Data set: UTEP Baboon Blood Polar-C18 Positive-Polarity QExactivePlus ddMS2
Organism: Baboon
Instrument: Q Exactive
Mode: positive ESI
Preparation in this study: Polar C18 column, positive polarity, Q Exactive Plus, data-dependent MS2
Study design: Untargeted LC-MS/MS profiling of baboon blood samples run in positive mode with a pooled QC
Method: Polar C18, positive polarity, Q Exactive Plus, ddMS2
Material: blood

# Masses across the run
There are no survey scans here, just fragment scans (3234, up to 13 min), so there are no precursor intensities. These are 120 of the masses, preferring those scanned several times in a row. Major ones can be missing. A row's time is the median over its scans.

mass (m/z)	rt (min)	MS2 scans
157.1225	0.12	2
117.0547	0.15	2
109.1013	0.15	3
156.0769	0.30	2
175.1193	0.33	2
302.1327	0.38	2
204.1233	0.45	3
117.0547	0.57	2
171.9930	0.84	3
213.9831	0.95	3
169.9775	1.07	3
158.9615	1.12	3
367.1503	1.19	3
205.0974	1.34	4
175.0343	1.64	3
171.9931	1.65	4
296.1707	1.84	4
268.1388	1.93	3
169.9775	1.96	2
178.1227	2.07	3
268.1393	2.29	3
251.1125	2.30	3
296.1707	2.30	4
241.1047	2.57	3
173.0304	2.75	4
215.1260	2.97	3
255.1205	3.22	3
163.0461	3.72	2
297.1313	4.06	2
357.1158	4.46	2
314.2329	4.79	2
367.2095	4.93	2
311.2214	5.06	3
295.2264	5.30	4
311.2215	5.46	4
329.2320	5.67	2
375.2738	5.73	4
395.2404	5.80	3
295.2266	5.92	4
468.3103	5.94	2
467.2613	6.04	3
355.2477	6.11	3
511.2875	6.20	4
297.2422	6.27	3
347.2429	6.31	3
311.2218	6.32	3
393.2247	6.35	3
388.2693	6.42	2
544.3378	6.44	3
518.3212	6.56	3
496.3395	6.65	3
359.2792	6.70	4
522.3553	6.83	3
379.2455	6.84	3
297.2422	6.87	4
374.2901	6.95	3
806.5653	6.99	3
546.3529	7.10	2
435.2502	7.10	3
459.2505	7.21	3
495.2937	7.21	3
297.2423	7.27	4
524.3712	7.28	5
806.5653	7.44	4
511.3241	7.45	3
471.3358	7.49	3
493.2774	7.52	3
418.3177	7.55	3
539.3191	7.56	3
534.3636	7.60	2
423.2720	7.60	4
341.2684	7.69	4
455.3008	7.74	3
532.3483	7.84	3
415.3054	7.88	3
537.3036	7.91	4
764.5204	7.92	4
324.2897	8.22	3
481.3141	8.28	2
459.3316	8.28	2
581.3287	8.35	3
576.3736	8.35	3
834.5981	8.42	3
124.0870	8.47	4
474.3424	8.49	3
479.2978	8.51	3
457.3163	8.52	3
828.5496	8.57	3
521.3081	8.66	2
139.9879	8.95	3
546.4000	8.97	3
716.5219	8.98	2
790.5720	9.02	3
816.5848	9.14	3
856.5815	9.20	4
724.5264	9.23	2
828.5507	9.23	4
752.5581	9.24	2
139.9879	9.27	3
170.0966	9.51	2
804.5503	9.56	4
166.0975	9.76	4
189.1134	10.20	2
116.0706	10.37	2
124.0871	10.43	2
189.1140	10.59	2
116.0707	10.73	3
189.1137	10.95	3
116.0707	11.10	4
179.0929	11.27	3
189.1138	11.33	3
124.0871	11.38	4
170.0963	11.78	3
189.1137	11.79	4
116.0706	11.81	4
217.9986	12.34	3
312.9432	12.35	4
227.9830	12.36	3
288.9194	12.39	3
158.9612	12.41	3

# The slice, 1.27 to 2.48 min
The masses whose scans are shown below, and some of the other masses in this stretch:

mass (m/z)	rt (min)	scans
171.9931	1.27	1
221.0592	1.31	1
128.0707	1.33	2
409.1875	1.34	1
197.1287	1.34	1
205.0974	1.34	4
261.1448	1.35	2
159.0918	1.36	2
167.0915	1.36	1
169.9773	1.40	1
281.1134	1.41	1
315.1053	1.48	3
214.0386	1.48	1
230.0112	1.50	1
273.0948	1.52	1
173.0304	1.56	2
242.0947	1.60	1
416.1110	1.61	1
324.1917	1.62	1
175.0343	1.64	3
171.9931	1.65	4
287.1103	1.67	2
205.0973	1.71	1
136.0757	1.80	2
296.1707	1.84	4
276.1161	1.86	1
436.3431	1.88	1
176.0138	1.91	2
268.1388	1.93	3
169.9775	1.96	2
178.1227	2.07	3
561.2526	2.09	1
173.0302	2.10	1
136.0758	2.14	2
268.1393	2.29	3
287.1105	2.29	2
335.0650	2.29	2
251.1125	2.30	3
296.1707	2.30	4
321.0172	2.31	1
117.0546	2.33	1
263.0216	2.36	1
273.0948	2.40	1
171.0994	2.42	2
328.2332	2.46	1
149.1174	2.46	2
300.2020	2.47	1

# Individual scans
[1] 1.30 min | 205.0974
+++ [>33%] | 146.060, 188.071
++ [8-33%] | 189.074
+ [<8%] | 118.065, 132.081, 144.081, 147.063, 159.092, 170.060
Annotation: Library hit: Tryptophan; C11H12N2O2; [M+H]+; NC(Cc1c[nH]c2ccccc12)C(=O)O. Could also be O=C(O)CNCc1c[nH]c2ccccc12.

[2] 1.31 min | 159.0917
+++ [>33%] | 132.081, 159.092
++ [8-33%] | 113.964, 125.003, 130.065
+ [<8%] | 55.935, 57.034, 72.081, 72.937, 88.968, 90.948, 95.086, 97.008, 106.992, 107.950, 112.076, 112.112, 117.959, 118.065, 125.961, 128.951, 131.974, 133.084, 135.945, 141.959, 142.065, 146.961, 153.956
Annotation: Composition C10H11N2+; not identified further.

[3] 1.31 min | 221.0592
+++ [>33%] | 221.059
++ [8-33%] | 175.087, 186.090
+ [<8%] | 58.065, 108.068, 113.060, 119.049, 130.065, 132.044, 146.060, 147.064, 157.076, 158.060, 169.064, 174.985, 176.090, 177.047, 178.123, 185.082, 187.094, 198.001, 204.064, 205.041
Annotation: Precursor loses HCl to 185.082. Best ion formula, uncertain: C10H10ClN4+.
Possible structures for C10H9ClN4 [M+H]+ (probability):
  4-N-(6-chloropyridazin-3-yl)benzene-1,4-diamine, Nc1ccc(Nc2ccc(Cl)nn2)cc1, p=14%
  none of these, p=86%

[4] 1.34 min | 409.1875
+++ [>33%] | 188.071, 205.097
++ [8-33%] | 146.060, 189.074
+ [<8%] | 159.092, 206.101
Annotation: Appears at about the same time as scan 1, and the two masses fit one molecule, C11H12N2O2, as [M+H]+ there and [2M+H]+ here. That would make the ion C22H25N4O4+.

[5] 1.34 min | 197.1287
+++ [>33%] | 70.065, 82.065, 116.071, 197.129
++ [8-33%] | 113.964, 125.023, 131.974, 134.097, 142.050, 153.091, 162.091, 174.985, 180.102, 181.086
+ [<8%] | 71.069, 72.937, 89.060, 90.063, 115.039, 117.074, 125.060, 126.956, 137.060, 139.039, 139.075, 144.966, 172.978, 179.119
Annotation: Likely formula C10H16N2O2 ([M+H]+, ion C10H17N2O2+). Class: Carboxylic acids and derivatives.

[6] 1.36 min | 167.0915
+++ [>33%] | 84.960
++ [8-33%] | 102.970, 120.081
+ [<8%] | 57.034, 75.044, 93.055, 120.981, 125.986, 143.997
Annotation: Low-mass fragments fit 75.044 C3H7O2+. No confident formula. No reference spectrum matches.

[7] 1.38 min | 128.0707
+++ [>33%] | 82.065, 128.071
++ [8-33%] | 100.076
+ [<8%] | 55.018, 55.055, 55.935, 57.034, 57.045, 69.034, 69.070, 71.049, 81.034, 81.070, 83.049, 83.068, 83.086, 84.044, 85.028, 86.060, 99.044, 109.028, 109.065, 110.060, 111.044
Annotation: Composition C6H10NO2+; not identified further. Class: Carboxylic acids and derivatives.

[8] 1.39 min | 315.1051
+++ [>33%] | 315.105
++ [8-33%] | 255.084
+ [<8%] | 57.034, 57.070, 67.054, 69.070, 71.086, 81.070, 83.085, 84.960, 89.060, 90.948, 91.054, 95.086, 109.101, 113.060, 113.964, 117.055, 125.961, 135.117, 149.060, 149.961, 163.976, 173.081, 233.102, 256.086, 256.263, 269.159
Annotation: Likely formula C12H20O8 ([M+Na]+, ion C12H20NaO8+). Class: Glycerolipids.

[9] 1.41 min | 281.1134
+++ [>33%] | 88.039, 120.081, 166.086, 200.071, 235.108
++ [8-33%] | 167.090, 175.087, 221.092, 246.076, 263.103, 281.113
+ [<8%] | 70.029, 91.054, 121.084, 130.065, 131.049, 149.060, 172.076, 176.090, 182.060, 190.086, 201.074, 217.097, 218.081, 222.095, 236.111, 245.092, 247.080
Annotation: Asp-Phe, C13H16N2O5, [M+H]+, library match (level 2). SMILES NC(CC(=O)O)C(O)=NC(Cc1ccccc1)C(=O)O

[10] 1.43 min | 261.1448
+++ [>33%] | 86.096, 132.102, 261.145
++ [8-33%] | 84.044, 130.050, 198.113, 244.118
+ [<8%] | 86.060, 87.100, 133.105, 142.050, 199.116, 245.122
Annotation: Level 2: gamma-Glutamylleucine | C11H20N2O5 | [M+H]+ | CC(C)CC(NC(=O)CCC(N)C(=O)O)C(=O)O Isomers are not excluded. Compound class: Organic acids and derivatives / Carboxylic acids and derivatives.

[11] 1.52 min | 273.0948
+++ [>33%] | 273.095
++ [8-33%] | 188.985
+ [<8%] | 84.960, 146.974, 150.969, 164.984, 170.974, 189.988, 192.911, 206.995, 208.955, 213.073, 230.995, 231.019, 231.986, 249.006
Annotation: Precursor loses C2H4O2 to 213.073. Best ion formula, uncertain: C10H18NaO7+. This ion alone may not settle the call.

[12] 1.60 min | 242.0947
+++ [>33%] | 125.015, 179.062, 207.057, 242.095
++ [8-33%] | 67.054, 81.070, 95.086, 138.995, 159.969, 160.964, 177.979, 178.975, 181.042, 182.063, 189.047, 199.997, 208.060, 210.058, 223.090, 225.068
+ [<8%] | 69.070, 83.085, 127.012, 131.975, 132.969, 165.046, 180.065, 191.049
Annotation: Likely formula C12H13ClO2 ([M+NH4]+, ion C12H17ClNO2+).
Possible structures for C12H13ClO2 [M+NH4]+ (probability):
  2-(2-chlorophenyl)-2-hydroxycyclohexan-1-one, O=C1CCCCC1(O)c1ccccc1Cl, p=17%
  none of these, p=83%

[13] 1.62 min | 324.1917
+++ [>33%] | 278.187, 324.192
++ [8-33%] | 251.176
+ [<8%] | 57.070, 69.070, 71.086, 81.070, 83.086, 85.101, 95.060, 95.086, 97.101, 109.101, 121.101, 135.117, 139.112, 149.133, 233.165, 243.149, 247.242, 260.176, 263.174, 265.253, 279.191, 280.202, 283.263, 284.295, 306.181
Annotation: Likely formula C16H25N3O4 ([M+H]+, ion C16H26N3O4+).

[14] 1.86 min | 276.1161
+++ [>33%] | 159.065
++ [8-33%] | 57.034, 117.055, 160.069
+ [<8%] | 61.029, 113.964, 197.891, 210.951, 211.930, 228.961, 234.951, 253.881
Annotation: Low-mass fragments fit 117.055 C5H9O3+, 57.034 C3H5O+. No confident formula. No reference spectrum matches.

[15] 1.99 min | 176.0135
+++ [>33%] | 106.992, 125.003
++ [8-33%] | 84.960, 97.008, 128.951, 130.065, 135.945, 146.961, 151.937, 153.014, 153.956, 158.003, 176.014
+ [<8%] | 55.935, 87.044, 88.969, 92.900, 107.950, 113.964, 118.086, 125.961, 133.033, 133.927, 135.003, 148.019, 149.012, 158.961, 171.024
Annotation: Precursor loses H2O to 158.003. No confident formula. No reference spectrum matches.

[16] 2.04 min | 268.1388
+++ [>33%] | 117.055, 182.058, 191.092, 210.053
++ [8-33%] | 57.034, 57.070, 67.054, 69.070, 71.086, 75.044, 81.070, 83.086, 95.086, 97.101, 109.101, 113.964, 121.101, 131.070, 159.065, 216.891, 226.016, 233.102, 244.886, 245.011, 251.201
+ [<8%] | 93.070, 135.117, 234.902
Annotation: Precursor loses H2O + NH3 to 233.102. Likely formula C10H18O7 ([M+NH4]+, ion C10H22NO7+).
Possible structures for C10H18O7 [M+NH4]+ (probability):
  CC(=O)OCC(CO)OC(CO)COC(C)=O, p=15%
  [3-(3-acetyloxy-2-hydroxypropoxy)-2-hydroxypropyl] acetate, CC(=O)OCC(O)COCC(O)COC(C)=O, p=5%
  CC(=O)OC(CO)COCC(CO)OC(C)=O, p=5%
  [3-(2-acetyloxy-3-hydroxypropoxy)-2-hydroxypropyl] acetate, CC(=O)OCC(O)COCC(CO)OC(C)=O, p=4%
  none of these, p=71%

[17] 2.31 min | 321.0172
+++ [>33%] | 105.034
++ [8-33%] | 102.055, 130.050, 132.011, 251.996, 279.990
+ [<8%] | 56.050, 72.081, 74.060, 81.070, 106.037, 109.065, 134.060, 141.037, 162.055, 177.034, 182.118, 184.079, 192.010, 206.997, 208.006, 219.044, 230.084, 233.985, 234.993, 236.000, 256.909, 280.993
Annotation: Low-mass fragments fit 102.055 C4H8NO2+, 81.070 C6H9+. Tentative formulas, best first: C13H9N2O6S+, score 0.72. The first would be C13H8N2O6S as [M+H]+. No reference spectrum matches.

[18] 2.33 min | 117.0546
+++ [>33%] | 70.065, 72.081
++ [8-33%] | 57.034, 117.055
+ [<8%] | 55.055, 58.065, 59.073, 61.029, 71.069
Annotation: Precursor loses C2H4O2 to 57.034. Low-mass fragments fit 61.029 C2H5O2+, 57.034 C3H5O+, 55.055 C4H7+. No confident formula. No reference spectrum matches.

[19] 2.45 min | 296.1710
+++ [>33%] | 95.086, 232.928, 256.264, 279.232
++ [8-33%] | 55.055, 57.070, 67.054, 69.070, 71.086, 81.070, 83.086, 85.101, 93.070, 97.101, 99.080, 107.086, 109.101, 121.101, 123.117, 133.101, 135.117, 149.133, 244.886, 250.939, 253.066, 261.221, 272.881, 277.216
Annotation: Low-mass fragments fit 95.086 C7H11+, 83.086 C6H11+, 81.070 C6H9+, 71.086 C5H11+, 57.070 C4H9+. No confident formula. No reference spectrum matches.

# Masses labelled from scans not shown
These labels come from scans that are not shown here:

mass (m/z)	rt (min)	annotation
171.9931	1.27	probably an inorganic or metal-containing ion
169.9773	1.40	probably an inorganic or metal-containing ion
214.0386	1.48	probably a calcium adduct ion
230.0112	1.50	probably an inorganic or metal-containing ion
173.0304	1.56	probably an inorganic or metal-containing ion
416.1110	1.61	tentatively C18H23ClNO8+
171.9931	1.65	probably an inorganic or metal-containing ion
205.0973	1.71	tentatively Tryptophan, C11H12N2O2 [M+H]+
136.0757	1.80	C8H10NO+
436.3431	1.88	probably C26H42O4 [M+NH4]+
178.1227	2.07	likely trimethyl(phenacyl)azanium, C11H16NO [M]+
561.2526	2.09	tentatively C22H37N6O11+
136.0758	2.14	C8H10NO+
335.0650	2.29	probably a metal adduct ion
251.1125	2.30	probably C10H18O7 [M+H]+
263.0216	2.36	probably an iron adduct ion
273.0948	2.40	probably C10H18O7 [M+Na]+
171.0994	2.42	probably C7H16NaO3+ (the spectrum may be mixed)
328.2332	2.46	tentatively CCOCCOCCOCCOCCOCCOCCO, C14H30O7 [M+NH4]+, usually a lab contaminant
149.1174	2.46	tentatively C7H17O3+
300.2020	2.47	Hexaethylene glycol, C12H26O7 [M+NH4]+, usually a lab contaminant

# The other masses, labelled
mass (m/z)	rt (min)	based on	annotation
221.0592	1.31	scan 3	tentatively C10H10ClN4+
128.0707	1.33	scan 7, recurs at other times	C6H10NO2+ (perhaps background, or a peak's tail)
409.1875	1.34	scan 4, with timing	probably [2M+H]+ of the molecule that gives 205.0974 (putatively Tryptophan or an isomer)
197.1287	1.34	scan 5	probably C10H16N2O2 [M+H]+
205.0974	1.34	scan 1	putatively Tryptophan or an isomer, C11H12N2O2 [M+H]+
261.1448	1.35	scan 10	putatively gamma-Glutamylleucine or an isomer, C11H20N2O5 [M+H]+
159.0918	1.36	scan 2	C10H11N2+
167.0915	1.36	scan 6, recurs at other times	unlabelled (perhaps background, or a peak's tail)
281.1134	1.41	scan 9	putatively Asp-Phe, C13H16N2O5 [M+H]+
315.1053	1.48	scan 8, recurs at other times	probably C12H20O8 [M+Na]+ (perhaps background, or a peak's tail)
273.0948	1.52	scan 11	tentatively C10H18NaO7+
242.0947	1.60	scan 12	probably C12H13ClO2 [M+NH4]+
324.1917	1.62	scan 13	probably C16H25N3O4 [M+H]+
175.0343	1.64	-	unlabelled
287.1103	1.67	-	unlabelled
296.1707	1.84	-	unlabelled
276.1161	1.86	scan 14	unlabelled
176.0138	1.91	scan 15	unlabelled
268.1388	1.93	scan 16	probably C10H18O7 [M+NH4]+
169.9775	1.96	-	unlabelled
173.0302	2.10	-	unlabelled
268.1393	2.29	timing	probably [M+NH4]+ of the molecule that gives 251.1125 (C10H18O7)
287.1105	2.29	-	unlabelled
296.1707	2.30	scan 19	unlabelled
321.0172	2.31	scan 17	unlabelled
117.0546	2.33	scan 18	unlabelled

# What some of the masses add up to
- At 1.34 min, 2 masses probably come from one molecule, putatively Tryptophan or an isomer (C11H12N2O2): 205.0974 [M+H]+ and 409.1875 [2M+H]+.
- At 2.30 min, 2 masses probably come from one molecule, C10H18O7: 251.1125 [M+H]+ and 268.1393 [M+NH4]+.